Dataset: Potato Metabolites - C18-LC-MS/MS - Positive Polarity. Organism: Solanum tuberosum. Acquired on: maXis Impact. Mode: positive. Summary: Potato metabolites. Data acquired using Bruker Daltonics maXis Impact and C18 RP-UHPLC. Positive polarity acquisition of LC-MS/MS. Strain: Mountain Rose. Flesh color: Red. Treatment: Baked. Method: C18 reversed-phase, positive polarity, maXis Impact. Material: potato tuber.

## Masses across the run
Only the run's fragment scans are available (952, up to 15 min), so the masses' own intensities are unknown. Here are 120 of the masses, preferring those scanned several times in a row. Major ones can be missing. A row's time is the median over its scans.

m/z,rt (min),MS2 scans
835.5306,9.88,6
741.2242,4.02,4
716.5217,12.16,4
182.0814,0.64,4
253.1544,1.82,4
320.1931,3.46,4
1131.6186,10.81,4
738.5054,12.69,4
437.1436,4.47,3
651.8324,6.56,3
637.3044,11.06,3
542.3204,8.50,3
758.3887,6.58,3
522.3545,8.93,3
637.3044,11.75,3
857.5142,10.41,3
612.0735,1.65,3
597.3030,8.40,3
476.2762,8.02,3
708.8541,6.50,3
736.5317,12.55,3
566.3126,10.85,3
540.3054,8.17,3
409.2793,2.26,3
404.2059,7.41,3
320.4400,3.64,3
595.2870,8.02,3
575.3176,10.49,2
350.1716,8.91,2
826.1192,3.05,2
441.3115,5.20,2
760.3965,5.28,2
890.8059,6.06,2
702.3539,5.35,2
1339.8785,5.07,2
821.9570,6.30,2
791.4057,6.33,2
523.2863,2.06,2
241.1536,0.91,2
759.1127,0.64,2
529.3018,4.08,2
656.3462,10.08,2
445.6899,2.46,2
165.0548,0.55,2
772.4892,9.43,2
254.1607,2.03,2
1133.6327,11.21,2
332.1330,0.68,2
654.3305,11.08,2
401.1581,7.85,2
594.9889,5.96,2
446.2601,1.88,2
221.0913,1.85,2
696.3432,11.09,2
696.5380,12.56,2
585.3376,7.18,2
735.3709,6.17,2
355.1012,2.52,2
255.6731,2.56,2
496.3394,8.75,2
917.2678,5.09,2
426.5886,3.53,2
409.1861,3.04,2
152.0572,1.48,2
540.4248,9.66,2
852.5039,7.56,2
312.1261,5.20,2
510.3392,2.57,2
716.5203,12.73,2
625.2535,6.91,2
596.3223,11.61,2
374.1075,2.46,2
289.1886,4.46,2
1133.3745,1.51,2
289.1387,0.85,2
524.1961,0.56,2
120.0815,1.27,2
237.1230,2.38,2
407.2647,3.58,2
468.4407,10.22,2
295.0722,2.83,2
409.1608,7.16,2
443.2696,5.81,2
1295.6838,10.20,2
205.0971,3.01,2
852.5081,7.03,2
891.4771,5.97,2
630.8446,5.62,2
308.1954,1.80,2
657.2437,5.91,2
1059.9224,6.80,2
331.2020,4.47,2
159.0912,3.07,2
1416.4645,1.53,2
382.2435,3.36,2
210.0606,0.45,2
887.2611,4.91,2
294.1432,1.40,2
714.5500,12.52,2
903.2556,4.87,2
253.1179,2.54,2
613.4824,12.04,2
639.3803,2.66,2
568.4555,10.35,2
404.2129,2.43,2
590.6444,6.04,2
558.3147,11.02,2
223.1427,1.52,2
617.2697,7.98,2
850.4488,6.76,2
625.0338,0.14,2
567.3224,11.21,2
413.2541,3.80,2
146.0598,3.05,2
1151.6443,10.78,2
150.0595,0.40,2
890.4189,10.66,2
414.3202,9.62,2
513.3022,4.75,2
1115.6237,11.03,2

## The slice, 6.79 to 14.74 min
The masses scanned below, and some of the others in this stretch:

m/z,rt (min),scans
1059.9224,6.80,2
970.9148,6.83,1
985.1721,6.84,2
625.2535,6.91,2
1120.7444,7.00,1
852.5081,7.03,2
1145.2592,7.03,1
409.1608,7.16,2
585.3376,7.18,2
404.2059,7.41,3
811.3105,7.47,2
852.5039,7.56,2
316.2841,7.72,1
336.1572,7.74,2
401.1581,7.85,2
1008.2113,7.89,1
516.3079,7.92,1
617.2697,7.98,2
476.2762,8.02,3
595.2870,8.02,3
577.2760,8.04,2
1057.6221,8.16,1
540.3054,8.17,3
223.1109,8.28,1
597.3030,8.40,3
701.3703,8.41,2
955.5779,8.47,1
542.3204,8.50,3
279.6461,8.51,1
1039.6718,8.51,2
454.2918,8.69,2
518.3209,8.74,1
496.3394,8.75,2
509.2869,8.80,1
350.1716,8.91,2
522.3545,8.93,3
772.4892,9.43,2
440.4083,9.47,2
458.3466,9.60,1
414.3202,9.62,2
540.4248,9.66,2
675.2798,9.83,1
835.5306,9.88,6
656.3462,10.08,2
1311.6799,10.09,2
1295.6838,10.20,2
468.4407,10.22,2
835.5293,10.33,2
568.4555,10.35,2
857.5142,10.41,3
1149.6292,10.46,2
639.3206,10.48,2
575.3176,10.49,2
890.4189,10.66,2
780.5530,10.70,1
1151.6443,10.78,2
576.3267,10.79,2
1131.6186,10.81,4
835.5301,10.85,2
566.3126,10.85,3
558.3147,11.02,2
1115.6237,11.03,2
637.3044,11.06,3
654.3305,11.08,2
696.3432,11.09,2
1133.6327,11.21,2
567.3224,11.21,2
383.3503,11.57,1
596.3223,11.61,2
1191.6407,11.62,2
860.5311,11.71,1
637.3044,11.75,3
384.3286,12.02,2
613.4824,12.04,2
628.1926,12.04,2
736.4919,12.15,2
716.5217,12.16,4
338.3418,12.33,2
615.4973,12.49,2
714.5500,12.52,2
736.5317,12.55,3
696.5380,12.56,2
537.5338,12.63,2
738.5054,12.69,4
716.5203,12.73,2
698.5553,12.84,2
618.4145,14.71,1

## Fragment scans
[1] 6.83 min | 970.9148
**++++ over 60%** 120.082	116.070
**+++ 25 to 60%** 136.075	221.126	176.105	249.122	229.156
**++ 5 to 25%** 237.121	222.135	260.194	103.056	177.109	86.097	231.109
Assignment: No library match. No formula scored well. Fragments with one fitting formula: 116.070 C5H10NO2+, 86.097 C5H12N+.

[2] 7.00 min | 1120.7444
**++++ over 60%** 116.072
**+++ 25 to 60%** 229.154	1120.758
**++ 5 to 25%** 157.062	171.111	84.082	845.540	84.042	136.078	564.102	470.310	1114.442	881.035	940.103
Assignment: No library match. No formula scored well. Fragments with one fitting formula: 116.072 C5H10NO2+, 84.082 C5H10N+.

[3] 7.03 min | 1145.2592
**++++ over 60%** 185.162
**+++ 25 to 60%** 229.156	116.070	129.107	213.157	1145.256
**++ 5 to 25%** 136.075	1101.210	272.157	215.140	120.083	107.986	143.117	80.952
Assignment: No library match. No formula scored well. Fragments with one fitting formula: 116.070 C5H10NO2+.

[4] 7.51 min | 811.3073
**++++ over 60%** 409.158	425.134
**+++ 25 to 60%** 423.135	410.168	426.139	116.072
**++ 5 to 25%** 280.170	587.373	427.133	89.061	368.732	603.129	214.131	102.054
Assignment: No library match. No formula scored well. Fragments with one fitting formula: 116.072 C5H10NO2+, 102.054 C4H8NO2+, 89.061 C4H9O2+.

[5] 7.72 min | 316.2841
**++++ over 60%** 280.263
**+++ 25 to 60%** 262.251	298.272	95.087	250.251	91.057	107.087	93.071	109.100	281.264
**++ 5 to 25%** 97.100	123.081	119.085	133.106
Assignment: Ion formula probably C18H38NO3+. Estimated probability 0.84.
Peak formulas, by exact mass: 298.272 C18H36NO2+ | 280.263 C18H34NO+ | 262.251 C18H32N+ | 250.251 C17H32N+ | 123.081 C8H11O+ | 119.085 C9H11+ | 109.100 C8H13+ | 97.100 C7H13+ | 95.087 C7H11+ | 93.071 C7H9+

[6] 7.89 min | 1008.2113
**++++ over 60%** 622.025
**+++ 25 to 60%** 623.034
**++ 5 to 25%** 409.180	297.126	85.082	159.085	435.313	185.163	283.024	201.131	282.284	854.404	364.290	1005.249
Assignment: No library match. No formula scored well.

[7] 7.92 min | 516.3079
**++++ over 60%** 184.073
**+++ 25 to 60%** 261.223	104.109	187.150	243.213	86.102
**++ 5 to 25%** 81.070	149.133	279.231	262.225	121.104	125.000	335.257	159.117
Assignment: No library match. No formula scored well. Fragments with one fitting formula: 159.117 C12H15+, 149.133 C11H17+, 104.109 C5H14NO+.

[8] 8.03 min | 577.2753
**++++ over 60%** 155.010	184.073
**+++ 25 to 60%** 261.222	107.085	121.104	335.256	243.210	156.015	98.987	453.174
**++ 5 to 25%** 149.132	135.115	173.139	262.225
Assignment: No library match. No formula scored well.

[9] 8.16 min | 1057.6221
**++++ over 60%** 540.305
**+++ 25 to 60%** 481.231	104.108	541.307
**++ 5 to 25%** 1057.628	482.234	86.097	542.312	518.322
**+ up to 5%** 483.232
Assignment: Ion formula probably C52H96N2NaO14P2+. This ion alone may not settle the call. Much of the strong signal is not assigned to this ion.

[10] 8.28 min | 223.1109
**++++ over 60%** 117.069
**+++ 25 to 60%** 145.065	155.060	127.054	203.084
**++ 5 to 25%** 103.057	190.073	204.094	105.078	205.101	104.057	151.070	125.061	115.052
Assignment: Ion formula probably C16H15O+. Estimated probability 0.89.
Peak formulas, by exact mass: 205.101 C16H13+ | 145.065 C10H9O+ | 127.054 C10H7+ | 117.069 C9H9+ | 115.052 C9H7+

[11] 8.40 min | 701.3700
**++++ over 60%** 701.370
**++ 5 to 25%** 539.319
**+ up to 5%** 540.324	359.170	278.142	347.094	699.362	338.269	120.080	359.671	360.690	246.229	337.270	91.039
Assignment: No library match. No formula scored well. Neutral losses: C6H10O5 to 539.319. Fragments with one fitting formula: 91.039 C3H7O3+.

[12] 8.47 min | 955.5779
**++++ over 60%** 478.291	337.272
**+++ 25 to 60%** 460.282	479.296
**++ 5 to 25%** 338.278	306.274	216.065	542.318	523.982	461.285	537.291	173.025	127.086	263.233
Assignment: Ion formula probably C46H89N2O14P2+. Estimated probability 0.82. Likely class: Glycerophospholipids.
Peak formulas, by exact mass: 338.278 C17H41NO3P+ | 263.233 C13H31N2O3+ | 127.086 C6H11N2O+

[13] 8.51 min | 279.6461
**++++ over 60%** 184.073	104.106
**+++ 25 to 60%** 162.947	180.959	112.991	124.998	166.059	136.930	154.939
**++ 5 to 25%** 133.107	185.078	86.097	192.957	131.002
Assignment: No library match. No formula scored well.

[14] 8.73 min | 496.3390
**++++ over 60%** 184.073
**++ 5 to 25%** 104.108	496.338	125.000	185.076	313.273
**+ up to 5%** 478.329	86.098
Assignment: lysophosphatidylcholine; LPC 16:0; C24H50NO7P; [M+H]+.
Peak formulas, by exact mass: 496.338 precursor | 478.329 C24H49NO6P+ | 313.273 C19H37O3+ | 184.073 C5H15NO4P+ | 125.000 C2H6O4P+ | 104.108 C5H14NO+

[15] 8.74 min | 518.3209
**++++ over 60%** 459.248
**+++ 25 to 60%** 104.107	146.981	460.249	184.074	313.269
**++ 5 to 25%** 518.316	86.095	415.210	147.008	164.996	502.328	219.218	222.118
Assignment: Appears at about the same time as scan 14, and together they fit one molecule, C24H50NO7P, as [M+H]+ there and [M+Na]+ here. Probably LPC 16:0, C24H50NO7P, as [M+Na]+. Estimated probability 0.90.
Peak formulas, by exact mass: 518.316 precursor | 459.248 C21H41NaO7P+ | 146.981 C2H5NaO4P+ | 104.107 C5H14NO+ | 86.095 C5H12N+

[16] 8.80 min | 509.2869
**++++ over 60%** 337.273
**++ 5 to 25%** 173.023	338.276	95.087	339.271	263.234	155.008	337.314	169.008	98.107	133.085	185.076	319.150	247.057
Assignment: Tentatively the lipid LPG 18:2 (C24H45O9P, [M+H]+). Estimated probability 0.58.
Peak formulas, by exact mass: 337.273 C21H37O3+ | 319.150 C11H28O8P+ | 263.234 C18H31O+ | 247.057 C6H16O8P+ | 133.085 C6H13O3+

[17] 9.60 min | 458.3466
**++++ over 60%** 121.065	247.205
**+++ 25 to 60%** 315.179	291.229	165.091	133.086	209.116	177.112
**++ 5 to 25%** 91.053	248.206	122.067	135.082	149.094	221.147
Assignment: Ion formula probably C25H48NO6+. This scan alone may not settle the call. Estimated probability 0.75.
Peak formulas, by exact mass: 315.179 C16H27O6+ | 247.205 C17H27O+ | 209.116 C12H17O3+ | 165.091 C10H13O2+ | 135.082 C9H11O+ | 121.065 C8H9O+ | 91.053 C7H7+

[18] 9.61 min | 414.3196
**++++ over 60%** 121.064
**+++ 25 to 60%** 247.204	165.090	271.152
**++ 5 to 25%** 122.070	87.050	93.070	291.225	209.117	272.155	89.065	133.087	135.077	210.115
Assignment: Ion formula probably C23H44NO5+. Estimated probability 0.55.
Peak formulas, by exact mass: 271.152 C14H23O5+ | 210.115 C11H16NO3+ | 209.117 C12H17O3+ | 165.090 C10H13O2+ | 121.064 C8H9O+ | 93.070 C7H9+

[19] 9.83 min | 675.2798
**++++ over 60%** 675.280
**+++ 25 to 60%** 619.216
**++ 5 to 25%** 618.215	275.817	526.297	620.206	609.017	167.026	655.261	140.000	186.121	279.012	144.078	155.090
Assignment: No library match. No formula scored well. Neutral losses: C4H8 to 619.216.

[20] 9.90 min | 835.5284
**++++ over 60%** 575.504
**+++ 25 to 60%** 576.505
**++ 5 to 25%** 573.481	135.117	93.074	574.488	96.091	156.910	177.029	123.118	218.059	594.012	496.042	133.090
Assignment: Probably PI 34:2, C43H79O13P, as [M+H]+. Estimated probability 0.74.
Peak formulas, by exact mass: 575.504 C37H67O4+ | 135.117 C10H15+ | 123.118 C9H15+

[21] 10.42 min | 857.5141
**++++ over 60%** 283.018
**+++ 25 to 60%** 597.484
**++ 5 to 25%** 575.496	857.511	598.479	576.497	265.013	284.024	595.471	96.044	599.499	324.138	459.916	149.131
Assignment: Likely formula C43H79O13P ([M+Na]+, ion C43H79NaO13P+). Estimated probability 0.74.

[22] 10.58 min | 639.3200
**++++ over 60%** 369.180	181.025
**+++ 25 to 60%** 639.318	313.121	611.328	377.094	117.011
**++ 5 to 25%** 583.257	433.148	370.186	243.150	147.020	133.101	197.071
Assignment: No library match. Formula candidates: C42H43N2O4+, score 0.15. Neutral losses: CO to 611.328, C4H8 to 583.257.

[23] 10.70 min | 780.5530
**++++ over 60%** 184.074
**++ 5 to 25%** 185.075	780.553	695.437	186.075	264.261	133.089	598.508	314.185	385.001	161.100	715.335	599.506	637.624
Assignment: phosphatidylcholine; PC 36:5; C44H78NO8P; [M+H]+.
Peak formulas, by exact mass: 780.553 precursor | 599.506 C39H67O4+ | 184.074 C5H15NO4P+

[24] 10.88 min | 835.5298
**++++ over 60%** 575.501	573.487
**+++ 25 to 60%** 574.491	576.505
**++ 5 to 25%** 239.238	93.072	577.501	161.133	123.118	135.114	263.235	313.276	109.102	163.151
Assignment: Likely formula C43H79O13P ([M+H]+, ion C43H80O13P+). Estimated probability 0.74.
Peak formulas, by exact mass: 573.487 C37H65O4+ | 313.276 C19H37O3+ | 263.235 C18H31O+ | 239.238 C16H31O+ | 161.133 C12H17+ | 123.118 C9H15+ | 109.102 C8H13+ | 93.072 C7H9+

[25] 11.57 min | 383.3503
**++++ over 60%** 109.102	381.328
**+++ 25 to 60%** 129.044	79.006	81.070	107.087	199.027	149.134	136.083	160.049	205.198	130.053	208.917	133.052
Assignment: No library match. No formula scored well. Fragments with one fitting formula: 149.134 C11H17+, 109.102 C8H13+, 107.087 C8H11+.

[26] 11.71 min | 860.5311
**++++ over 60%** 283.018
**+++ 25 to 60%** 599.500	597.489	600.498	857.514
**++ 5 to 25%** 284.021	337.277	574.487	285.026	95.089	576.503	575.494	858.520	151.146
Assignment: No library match. No formula scored well.

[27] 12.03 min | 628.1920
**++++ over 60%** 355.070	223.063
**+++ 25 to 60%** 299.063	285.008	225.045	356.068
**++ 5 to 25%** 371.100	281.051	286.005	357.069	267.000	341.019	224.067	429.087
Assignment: The ion is best explained as C27H34NO16+.
Peak formulas, by exact mass: 429.087 C14H21O15+ | 356.068 C7H18NO15+ | 286.005 C6H8NO12+ | 285.008 C7H9O12+ | 281.051 C9H13O10+ | 267.000 C7H7O11+

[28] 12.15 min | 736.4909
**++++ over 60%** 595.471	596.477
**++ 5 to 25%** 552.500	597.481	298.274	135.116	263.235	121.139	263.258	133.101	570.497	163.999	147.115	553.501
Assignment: Level 3: PE 36:6 | C41H70NO8P | [M+H]+.
Peak formulas, by exact mass: 596.477 C35H67NO4P+ | 595.471 C39H63O4+ | 553.501 C38H65O2+ | 552.500 C34H66NO4+ | 298.274 C18H36NO2+ | 263.235 C18H31O+ | 135.116 C10H15+ | 133.101 C10H13+

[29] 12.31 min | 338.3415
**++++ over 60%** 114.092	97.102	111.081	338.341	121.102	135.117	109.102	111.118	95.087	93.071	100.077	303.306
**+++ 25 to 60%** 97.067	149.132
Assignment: Likely formula C22H43NO ([M+H]+, ion C22H44NO+). Estimated probability 0.95. Likely class: Fatty Acyls.
Peak formulas, by exact mass: 338.341 precursor | 303.306 C22H39+ | 149.132 C11H17+ | 135.117 C10H15+ | 121.102 C9H13+ | 114.092 C6H12NO+ | 111.118 C8H15+ | 111.081 C7H11O+ | 109.102 C8H13+ | 100.077 C5H10NO+ | 97.102 C7H13+ | 97.067 C6H9O+ | 95.087 C7H11+ | 93.071 C7H9+

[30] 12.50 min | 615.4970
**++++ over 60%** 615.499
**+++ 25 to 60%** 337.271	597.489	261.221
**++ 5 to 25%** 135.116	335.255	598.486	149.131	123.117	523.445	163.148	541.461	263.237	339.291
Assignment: Ion formula probably C39H67O5+.
Peak formulas, by exact mass: 615.499 precursor | 597.489 C39H65O4+ | 541.461 C36H61O3+ | 339.291 C21H39O3+ | 337.271 C21H37O3+ | 335.255 C21H35O3+ | 263.237 C18H31O+ | 261.221 C18H29O+ | 163.148 C12H19+ | 149.131 C11H17+ | 135.116 C10H15+ | 123.117 C9H15+

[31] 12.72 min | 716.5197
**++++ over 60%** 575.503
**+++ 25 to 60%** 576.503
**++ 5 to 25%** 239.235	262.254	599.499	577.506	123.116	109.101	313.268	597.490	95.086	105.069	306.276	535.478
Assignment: PE 34:2, C39H74NO8P, [M+H]+; phosphatidylethanolamine by its class-specific fragments. Only the total of carbons and double bonds is known.
Peak formulas, by exact mass: 597.490 C32H70O7P+ | 575.503 C37H67O4+ | 535.478 C34H63O4+ | 262.254 C18H32N+ | 239.235 C16H31O+ | 123.116 C9H15+ | 109.101 C8H13+ | 105.069 C8H9+ | 95.086 C7H11+

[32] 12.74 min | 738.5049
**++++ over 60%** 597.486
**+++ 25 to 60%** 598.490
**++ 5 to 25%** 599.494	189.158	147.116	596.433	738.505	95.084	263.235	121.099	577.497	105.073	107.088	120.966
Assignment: Comes out with scan 31, and the two masses fit one molecule, C39H74NO8P, as [M+H]+ there and [M+Na]+ here. Going by this scan only: The ion is C41H73NO8P+.

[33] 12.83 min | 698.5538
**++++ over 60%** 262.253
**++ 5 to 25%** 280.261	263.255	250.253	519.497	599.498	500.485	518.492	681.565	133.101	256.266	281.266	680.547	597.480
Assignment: Likely formula C40H75NO8 ([M+H]+, ion C40H76NO8+). Estimated probability 0.94. Likely class: Sphingolipids.
Peak formulas, by exact mass: 680.547 C40H74NO7+ | 599.498 C39H67O4+ | 519.497 C38H63+ | 518.492 C34H64NO2+ | 500.485 C34H62NO+ | 280.261 C18H34NO+ | 262.253 C18H32N+ | 256.266 C16H34NO+ | 250.253 C17H32N+ | 133.101 C10H13+

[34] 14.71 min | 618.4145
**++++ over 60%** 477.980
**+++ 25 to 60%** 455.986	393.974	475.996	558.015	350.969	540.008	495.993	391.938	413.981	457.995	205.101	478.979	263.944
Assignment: Ion formula probably C32H60NO10+. This spectrum alone may not be enough to confirm it. Much of the strong signal is not assigned to this ion.

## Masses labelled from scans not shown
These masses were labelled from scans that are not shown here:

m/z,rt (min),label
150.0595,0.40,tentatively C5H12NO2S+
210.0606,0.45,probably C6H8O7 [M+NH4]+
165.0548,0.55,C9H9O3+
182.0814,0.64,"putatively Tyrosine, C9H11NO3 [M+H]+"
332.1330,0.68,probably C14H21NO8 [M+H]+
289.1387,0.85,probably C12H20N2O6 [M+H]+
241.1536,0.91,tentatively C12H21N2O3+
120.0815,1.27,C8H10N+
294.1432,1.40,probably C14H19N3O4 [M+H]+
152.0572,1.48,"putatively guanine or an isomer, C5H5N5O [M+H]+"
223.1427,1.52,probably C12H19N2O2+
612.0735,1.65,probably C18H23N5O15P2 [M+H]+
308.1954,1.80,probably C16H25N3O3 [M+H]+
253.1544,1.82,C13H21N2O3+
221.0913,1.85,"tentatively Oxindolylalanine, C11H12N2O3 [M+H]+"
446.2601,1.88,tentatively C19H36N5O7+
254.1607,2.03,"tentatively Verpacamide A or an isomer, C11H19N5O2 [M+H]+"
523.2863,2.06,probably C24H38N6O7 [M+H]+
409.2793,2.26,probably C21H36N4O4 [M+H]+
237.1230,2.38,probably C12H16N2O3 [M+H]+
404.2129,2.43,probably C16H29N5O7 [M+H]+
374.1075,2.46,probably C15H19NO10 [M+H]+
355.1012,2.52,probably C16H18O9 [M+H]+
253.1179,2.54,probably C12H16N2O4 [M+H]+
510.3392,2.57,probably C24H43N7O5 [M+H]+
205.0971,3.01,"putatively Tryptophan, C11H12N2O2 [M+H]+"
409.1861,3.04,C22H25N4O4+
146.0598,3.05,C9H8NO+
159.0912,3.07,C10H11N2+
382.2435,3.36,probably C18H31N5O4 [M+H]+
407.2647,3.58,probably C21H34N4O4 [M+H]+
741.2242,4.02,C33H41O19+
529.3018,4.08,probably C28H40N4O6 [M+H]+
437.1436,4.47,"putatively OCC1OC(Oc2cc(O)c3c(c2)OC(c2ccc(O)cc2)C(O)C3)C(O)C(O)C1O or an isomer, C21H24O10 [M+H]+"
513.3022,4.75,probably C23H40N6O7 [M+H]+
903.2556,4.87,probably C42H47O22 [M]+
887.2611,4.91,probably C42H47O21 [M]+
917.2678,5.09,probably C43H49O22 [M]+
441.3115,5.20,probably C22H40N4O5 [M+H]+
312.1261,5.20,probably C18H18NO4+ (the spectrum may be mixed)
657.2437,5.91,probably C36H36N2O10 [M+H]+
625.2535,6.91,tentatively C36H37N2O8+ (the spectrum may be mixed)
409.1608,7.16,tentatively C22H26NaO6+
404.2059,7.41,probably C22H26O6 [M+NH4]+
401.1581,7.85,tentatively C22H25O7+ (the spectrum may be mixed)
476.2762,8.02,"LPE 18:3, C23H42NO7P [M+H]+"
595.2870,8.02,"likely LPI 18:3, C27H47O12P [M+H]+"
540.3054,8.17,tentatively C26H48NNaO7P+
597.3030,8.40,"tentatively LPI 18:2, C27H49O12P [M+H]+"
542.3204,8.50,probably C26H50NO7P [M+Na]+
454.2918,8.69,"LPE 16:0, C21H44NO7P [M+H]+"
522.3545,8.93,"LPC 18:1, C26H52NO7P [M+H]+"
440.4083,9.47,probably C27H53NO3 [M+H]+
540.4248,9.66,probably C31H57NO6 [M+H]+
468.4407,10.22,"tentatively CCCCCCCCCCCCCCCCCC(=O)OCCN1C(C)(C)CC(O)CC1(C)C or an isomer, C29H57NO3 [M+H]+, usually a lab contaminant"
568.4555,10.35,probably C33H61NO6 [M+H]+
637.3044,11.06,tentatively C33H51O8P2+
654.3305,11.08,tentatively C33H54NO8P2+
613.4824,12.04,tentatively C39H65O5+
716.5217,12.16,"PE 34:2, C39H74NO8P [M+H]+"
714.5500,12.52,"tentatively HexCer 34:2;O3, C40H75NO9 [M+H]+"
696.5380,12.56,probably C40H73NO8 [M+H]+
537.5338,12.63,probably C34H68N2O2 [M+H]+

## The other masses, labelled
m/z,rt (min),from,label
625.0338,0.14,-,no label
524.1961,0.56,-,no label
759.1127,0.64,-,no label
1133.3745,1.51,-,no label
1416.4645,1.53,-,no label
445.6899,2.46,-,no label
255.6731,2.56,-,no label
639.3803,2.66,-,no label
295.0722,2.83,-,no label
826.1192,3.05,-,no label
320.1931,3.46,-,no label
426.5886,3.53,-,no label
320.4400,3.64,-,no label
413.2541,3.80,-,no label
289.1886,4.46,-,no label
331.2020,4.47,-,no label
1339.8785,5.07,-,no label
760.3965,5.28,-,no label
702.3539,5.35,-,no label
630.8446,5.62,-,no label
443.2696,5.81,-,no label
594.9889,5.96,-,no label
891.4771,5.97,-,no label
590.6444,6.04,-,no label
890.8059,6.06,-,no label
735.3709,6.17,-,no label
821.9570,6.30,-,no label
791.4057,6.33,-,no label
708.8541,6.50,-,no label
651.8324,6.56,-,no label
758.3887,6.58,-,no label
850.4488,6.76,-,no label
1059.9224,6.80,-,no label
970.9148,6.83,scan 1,no label
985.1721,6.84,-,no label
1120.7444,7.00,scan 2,no label
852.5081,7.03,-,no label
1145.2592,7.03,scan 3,no label
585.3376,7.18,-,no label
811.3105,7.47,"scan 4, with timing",probably [2M+K]+ of the molecule that gives 404.2059 (C22H26O6)
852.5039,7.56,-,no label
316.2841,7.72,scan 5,tentatively C18H38NO3+
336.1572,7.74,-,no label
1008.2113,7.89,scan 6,no label
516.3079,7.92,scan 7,no label
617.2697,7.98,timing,probably [M+Na]+ of the molecule that gives 595.2870 (likely LPI 18:3)
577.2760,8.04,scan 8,no label
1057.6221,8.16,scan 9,tentatively C52H96N2NaO14P2+ (the spectrum may be mixed)
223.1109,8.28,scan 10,tentatively C16H15O+
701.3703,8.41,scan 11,no label
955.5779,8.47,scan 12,tentatively C46H89N2O14P2+
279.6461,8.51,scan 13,no label
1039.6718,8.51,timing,probably [2M+H]+ of the molecule that gives 542.3204 (C26H50NO7P)
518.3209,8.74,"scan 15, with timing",probably [M+Na]+ of the molecule that gives 496.3394 (LPC 16:0)
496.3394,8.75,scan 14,"LPC 16:0, C24H50NO7P [M+H]+"
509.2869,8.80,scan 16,"tentatively LPG 18:2, C24H45O9P [M+H]+"
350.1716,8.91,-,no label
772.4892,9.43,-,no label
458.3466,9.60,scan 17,"tentatively C25H48NO6+, in a PEG-type series, so probably a contaminant"
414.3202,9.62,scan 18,"tentatively C23H44NO5+, in a PEG-type series, so probably a contaminant"
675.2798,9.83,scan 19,no label
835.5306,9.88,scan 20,"likely PI 34:2, C43H79O13P [M+H]+"
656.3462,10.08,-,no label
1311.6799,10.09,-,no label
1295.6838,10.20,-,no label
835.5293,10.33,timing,probably [M+H]+ of the molecule that gives 857.5142 (C43H79O13P)
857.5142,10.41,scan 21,probably C43H79O13P [M+Na]+
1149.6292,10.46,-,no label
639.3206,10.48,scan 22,no label
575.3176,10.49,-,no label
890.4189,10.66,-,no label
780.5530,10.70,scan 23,"PC 36:5, C44H78NO8P [M+H]+"
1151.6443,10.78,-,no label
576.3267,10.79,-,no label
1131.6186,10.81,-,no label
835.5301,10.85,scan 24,probably C43H79O13P [M+H]+
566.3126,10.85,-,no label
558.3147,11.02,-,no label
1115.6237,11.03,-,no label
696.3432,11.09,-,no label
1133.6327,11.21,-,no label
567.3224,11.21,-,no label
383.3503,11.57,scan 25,no label
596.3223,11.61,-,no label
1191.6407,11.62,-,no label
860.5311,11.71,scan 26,no label
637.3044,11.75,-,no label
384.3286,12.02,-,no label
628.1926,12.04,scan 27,C27H34NO16+
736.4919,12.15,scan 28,"PE 36:6, C41H70NO8P [M+H]+"
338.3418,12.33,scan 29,probably C22H43NO [M+H]+
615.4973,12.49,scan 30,tentatively C39H67O5+
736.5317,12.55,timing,probably [M+Na]+ of the molecule that gives 714.5500 (tentatively HexCer 34:2;O3)
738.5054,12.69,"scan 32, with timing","probably C41H73NO8P+, though it may just be [M+Na]+ of the molecule that gives 716.5203 (PE 34:2)"
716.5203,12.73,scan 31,"PE 34:2, C39H74NO8P [M+H]+"
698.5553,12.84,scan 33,probably C40H75NO8 [M+H]+
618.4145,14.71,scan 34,tentatively C32H60NO10+ (the spectrum may be mixed)

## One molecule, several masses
- At 7.41 min, 2 masses probably come from one molecule, C22H26O6: 404.2059 [M+NH4]+ and 811.3105 [2M+K]+.
- At 8.02 min, 2 masses probably come from one molecule, likely LPI 18:3 (C27H47O12P): 595.2870 [M+H]+ and 617.2697 [M+Na]+.
- At 8.50 min, 2 masses probably come from one molecule, C26H50NO7P: 542.3204 [M+Na]+ and 1039.6718 [2M+H]+.
- At 8.75 min, 2 masses probably come from one molecule, LPC 16:0 (C24H50NO7P): 496.3394 [M+H]+ and 518.3209 [M+Na]+.
- At 10.41 min, 2 masses probably come from one molecule, C43H79O13P: 857.5142 [M+Na]+ and 835.5293 [M+H]+.
- At 12.52 min, 2 masses probably come from one molecule, tentatively HexCer 34:2;O3 (C40H75NO9): 714.5500 [M+H]+ and 736.5317 [M+Na]+.